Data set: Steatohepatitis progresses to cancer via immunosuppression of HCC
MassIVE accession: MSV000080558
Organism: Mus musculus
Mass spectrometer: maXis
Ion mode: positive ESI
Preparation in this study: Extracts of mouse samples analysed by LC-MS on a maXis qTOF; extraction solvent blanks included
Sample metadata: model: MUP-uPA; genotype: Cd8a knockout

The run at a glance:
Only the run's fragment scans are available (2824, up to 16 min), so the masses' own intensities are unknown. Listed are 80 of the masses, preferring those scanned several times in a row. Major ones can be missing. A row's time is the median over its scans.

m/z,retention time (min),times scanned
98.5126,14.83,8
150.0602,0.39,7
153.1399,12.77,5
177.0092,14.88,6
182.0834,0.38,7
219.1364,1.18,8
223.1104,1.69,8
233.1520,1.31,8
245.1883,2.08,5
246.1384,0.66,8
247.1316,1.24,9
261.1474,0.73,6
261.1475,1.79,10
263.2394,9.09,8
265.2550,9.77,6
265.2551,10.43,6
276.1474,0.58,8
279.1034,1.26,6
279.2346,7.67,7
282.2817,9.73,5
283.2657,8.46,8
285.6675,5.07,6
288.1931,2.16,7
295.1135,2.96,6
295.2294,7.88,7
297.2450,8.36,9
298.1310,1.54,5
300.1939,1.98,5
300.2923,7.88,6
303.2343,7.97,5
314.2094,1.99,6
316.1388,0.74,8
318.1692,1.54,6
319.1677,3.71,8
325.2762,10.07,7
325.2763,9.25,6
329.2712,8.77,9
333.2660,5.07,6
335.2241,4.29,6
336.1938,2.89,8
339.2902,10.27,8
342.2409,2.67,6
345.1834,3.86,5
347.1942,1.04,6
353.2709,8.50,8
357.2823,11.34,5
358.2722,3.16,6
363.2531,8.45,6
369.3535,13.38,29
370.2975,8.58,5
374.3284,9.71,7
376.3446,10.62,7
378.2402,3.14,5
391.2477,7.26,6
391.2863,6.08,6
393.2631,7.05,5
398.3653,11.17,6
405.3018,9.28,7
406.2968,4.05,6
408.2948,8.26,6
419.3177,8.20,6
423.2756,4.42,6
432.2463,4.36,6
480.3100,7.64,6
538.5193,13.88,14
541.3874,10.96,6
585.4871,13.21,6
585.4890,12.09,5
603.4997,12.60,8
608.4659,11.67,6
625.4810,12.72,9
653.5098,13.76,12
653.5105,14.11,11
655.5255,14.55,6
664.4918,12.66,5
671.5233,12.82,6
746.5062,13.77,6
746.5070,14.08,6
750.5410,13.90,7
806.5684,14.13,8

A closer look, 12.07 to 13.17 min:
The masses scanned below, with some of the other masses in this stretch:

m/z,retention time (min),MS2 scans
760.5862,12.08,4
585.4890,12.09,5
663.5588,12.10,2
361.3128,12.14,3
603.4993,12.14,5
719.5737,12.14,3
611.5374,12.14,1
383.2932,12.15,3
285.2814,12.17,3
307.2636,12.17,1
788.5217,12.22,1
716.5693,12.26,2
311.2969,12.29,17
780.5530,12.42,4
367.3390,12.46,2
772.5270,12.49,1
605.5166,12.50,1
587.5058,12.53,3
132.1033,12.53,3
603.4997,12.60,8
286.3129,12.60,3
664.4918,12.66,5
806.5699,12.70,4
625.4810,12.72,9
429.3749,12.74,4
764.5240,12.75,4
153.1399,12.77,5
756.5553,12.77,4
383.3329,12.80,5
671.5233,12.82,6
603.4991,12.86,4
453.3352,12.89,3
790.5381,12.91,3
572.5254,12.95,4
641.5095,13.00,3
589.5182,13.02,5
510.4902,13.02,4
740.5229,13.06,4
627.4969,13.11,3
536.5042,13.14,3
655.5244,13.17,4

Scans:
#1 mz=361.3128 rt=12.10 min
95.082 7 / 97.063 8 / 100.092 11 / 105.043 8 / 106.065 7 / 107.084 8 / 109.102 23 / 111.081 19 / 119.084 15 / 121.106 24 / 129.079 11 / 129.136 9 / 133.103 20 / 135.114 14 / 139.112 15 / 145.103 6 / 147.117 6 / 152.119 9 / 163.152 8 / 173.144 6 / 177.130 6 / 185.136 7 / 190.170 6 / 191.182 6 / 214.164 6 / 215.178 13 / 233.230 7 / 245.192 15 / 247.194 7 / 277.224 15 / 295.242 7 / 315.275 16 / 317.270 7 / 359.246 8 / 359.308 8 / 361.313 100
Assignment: Best ion formula, uncertain: C24H41O2+.

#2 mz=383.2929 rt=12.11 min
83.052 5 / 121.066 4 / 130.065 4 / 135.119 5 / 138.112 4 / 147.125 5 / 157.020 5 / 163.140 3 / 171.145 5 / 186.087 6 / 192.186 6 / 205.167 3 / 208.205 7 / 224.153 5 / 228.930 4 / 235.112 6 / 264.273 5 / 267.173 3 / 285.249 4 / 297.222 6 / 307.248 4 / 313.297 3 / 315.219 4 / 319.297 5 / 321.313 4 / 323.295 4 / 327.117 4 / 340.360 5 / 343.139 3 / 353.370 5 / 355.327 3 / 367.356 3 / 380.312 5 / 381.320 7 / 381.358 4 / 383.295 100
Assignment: Best ion formula, uncertain: C24H40NaO2+. This ion alone may not settle the call.

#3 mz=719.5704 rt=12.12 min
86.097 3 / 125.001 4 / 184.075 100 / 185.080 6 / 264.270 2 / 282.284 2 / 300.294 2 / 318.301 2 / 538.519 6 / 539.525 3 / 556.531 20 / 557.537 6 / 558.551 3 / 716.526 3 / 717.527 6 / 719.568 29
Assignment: Tentatively the lipid SM 34:1;O3 (C39H79N2O7P, [M+H]+). Estimated probability 0.70.
Annotated peaks:
  125.001: C2H6O4P+
  184.075: C5H15NO4P+
  719.568: C39H80N2O7P+ (precursor)

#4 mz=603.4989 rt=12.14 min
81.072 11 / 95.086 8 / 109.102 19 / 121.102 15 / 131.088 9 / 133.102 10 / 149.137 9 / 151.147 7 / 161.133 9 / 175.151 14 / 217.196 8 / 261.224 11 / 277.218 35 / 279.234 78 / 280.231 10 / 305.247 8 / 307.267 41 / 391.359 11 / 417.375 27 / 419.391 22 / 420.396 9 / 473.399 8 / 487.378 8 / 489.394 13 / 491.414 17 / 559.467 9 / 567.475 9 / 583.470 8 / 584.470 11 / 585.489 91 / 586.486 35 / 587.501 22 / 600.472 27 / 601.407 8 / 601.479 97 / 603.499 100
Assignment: The ion is C38H67O5+. This scan alone may not settle the call. Estimated probability 0.92.
Structure candidates for C38H66O5 [M+H]+, most likely first:
  0.13 1-(3-hexadecanoyl-2,4,6-trihydroxyphenyl)hexadecan-1-one, CCCCCCCCCCCCCCCC(=O)c1c(O)cc(O)c(C(=O)CCCCCCCCCCCCCCC)c1O
  0.87 other
Annotated peaks:
  81.072: C6H9+
  95.086: C7H11+
  109.102: C8H13+
  121.102: C9H13+
  131.088: C10H11+
  133.102: C10H13+
  161.133: C12H17+
  217.196: C16H25+
  261.224: C18H29O+
  277.218: C18H29O2+
  279.234: C18H31O2+
  305.247: C20H33O2+
  307.267: C20H35O2+
  391.359: C26H47O2+
  417.375: C28H49O2+
  419.391: C28H51O2+
  473.399: C31H53O3+
  487.378: C31H51O4+
  489.394: C31H53O4+
  491.414: C31H55O4+
  585.489: C38H65O4+ (H2O lost)
  603.499: C38H67O5+ (precursor)

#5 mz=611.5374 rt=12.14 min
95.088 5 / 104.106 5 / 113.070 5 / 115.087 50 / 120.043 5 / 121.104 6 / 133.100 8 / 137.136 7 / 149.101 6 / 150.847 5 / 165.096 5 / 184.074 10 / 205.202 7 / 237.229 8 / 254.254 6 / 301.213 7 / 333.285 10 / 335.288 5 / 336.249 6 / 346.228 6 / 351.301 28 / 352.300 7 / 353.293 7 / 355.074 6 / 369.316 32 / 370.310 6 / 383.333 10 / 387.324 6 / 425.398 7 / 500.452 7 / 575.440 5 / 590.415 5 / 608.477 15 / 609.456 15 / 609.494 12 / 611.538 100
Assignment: [M+H]+ of C36H70N2O5; a weak lead is (3-(tetradecanoyloxy)hexadecanoyl)lysine, CCCCCCCCCCCCCC(=O)OC(CCCCCCCCCCCCC)CC(=O)NC(CCCCN)C(=O)O or something close to it. Estimated probability 0.58. Likely class: Carboxylic acids and derivatives.
Annotated peaks:
  104.106: C5H14NO+
  115.087: C5H11N2O+
  133.100: C5H13N2O2+
  301.213: C15H29N2O4+
  351.301: C21H39N2O2+
  369.316: C21H41N2O3+
  383.333: C22H43N2O3+
  387.324: C21H43N2O4+
  500.452: C33H58NO2+
  611.538: C36H71N2O5+ (precursor)

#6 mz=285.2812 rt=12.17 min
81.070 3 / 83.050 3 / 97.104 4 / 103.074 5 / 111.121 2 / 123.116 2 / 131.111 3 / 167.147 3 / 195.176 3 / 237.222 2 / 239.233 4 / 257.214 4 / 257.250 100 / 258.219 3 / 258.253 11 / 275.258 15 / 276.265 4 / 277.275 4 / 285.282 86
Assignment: Likely ethyl hexadecanoate, CCCCCCCCCCCCCCCC(=O)OCC or a close isomer (C18H36O2, [M+H]+). Estimated probability 0.70. Likely class: Fatty Acyls.
Annotated peaks:
  257.250: C16H33O2+ (C2H4 lost)
  285.282: C18H37O2+ (precursor)

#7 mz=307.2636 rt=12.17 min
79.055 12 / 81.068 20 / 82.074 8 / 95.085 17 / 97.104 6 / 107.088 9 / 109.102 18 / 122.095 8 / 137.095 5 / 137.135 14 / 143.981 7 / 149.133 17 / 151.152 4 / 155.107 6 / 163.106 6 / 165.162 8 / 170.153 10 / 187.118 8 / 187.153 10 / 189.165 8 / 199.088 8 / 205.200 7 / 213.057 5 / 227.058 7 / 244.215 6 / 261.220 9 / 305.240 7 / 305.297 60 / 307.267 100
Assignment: Losses from the precursor: C2H6O to 261.220. Small ions: 109.102 C8H13+, 107.088 C8H11+, 79.055 C6H7+.

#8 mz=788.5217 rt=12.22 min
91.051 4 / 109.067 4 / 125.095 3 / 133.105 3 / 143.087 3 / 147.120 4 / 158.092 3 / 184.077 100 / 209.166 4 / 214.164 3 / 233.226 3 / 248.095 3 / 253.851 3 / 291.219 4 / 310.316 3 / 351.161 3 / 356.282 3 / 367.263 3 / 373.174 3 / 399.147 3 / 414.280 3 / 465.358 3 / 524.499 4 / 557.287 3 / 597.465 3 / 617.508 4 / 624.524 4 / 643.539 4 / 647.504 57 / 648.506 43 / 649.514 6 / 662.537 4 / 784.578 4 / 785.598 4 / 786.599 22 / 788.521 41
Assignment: The ion is C45H75NO8P+. Estimated probability 0.92.
Annotated peaks:
  109.067: C7H9O+
  184.077: C12H10NO+
  788.521: C45H75NO8P+ (precursor)

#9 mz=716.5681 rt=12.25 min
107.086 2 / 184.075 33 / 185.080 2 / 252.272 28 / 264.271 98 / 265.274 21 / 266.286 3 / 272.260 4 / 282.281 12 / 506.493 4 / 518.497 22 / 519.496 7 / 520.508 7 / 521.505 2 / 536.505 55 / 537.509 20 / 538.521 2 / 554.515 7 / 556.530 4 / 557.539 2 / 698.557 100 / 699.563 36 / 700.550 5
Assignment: Formula only (level 4): C40H77NO9, [M+H]+.
Annotated peaks:
  252.272: C17H34N+
  264.271: C18H34N+
  282.281: C18H36NO+
  518.497: C34H64NO2+
  519.496: C38H63+
  520.508: C34H66NO2+
  536.505: C34H66NO3+
  554.515: C34H68NO4+
  698.557: C40H76NO8+ (H2O lost)

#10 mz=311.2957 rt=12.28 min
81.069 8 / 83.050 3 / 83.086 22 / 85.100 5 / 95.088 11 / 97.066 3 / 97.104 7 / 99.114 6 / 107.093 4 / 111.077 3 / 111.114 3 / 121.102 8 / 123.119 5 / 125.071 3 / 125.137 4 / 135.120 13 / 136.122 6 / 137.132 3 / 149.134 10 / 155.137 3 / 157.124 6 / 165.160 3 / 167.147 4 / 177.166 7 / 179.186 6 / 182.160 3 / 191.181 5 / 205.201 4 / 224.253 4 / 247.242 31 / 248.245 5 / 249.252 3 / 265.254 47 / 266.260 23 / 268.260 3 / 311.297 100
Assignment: Ion C20H39O2+, likely [M+H]+ of C20H38O2; structure open. Estimated probability 0.76. Likely class: Fatty Acyls. This scan alone may not settle the call.
Annotated peaks:
  83.050: C5H7O+
  83.086: C6H11+
  97.066: C6H9O+
  121.102: C9H13+
  123.119: C9H15+
  137.132: C10H17+
  149.134: C11H17+
  157.124: C9H17O2+
  265.254: C18H33O+ (C2H6O lost)
  311.297: C20H39O2+ (precursor)

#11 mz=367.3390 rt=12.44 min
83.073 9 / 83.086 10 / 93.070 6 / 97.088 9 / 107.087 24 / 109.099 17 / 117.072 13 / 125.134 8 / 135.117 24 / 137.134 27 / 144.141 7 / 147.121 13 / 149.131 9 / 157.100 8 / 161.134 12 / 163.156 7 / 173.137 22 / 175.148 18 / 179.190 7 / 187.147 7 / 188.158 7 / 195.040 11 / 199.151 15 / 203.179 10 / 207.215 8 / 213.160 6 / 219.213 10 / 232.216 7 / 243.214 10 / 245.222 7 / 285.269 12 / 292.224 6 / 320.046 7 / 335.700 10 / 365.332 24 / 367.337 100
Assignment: Best ion formula, uncertain: C27H43+.

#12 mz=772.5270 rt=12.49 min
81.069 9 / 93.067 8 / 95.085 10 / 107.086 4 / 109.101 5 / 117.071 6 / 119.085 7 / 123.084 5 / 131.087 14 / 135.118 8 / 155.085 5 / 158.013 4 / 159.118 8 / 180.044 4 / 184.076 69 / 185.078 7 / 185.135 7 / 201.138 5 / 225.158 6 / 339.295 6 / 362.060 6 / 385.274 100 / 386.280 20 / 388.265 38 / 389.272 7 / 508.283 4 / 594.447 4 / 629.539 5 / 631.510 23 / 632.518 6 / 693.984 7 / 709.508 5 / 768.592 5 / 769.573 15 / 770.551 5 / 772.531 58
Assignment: The ion is C45H75NO7P+. Estimated probability 0.97.
Annotated peaks:
  95.085: C7H11+
  107.086: C8H11+
  109.101: C8H13+
  117.071: C9H9+
  119.085: C9H11+
  131.087: C10H11+
  135.118: C10H15+
  155.085: C5H16O3P+
  159.118: C12H15+
  185.135: C14H17+
  389.272: C24H37O4+
  508.283: C27H43NO6P+
  632.518: C39H71NO3P+
  772.531: C45H75NO7P+ (precursor)

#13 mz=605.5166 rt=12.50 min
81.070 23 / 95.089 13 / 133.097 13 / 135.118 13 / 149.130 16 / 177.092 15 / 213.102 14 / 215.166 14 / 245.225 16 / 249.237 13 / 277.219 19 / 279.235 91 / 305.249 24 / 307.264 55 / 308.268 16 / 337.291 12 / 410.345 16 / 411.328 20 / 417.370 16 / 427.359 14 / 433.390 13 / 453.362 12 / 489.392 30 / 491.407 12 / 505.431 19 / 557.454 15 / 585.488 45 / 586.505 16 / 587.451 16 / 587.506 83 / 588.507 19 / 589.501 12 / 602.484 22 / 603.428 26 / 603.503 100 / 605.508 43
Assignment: Best ion formula, uncertain: C38H69O5+.

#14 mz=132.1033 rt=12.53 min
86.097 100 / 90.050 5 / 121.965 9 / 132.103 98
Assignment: Ion C6H14NO2+, likely [M+H]+ of C6H13NO2; structure open. Estimated probability 0.90.
Annotated peaks:
  86.097: C5H12N+ (CH2O2 lost)
  132.103: C6H14NO2+ (precursor)

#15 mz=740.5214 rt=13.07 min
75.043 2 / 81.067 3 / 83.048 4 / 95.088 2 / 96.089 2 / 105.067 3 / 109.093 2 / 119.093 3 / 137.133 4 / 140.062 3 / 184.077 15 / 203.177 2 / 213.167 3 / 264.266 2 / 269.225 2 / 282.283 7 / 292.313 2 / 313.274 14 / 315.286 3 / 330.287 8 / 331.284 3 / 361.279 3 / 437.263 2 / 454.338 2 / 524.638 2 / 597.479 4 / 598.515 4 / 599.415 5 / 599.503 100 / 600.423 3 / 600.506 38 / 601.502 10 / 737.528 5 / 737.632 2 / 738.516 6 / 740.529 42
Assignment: The ion is C41H75NO8P+. Estimated probability 1.00.
Annotated peaks:
  184.077: C12H10NO+
  282.283: C18H36NO+
  313.274: C19H37O3+
  599.415: C33H60O7P+
  601.502: C35H70O5P+
  740.529: C41H75NO8P+ (precursor)

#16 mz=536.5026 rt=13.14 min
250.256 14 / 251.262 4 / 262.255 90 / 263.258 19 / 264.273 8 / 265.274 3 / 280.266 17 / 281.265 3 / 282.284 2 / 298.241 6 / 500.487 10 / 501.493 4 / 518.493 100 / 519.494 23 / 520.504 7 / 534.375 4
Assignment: Ion C34H66NO3+, likely [M+H]+ of C34H65NO3; structure open. Estimated probability 0.99. Likely class: Sphingolipids.
Annotated peaks:
  250.256: C17H32N+
  262.255: C18H32N+
  280.266: C18H34NO+
  298.241: C17H32NO3+
  500.487: C34H62NO+ (2 H2O lost)
  518.493: C34H64NO2+ (H2O lost)

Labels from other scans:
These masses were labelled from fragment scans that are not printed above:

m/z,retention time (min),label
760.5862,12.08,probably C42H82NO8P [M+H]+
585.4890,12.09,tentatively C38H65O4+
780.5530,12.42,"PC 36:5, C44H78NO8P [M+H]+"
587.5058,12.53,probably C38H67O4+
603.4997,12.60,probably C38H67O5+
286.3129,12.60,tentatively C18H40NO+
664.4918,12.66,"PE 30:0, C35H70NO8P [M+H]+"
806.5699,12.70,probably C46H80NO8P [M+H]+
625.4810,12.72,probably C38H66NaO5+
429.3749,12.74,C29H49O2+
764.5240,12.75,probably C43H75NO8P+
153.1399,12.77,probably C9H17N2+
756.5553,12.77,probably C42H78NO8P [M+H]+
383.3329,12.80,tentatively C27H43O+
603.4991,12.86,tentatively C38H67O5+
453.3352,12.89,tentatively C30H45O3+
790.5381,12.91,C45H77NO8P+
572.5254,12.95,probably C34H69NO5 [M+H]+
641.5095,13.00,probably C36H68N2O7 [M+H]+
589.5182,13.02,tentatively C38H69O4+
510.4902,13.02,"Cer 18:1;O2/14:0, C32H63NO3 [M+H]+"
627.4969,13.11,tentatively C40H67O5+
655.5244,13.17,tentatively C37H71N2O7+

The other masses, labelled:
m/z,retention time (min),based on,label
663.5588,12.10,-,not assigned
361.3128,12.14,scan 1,tentatively C24H41O2+
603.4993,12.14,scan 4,probably C38H67O5+
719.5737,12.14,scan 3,"tentatively SM 34:1;O3, C39H79N2O7P [M+H]+"
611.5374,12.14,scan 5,"tentatively (3-(tetradecanoyloxy)hexadecanoyl)lysine or an isomer, C36H70N2O5 [M+H]+"
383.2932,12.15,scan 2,tentatively C24H40NaO2+
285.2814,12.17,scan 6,"likely ethyl hexadecanoate or an isomer, C18H36O2 [M+H]+"
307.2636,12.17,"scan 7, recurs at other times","not assigned (perhaps background, or a peak's tail)"
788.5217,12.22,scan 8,C45H75NO8P+
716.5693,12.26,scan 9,probably C40H77NO9 [M+H]+
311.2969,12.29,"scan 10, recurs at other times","probably C20H38O2 [M+H]+ (perhaps background, or a peak's tail)"
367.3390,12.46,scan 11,tentatively C27H43+
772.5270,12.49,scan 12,C45H75NO7P+
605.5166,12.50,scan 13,tentatively C38H69O5+
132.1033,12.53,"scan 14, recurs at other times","probably C6H13NO2 [M+H]+ (perhaps background, or a peak's tail)"
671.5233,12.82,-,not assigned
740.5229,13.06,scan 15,C41H75NO8P+
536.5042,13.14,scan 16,probably C34H65NO3 [M+H]+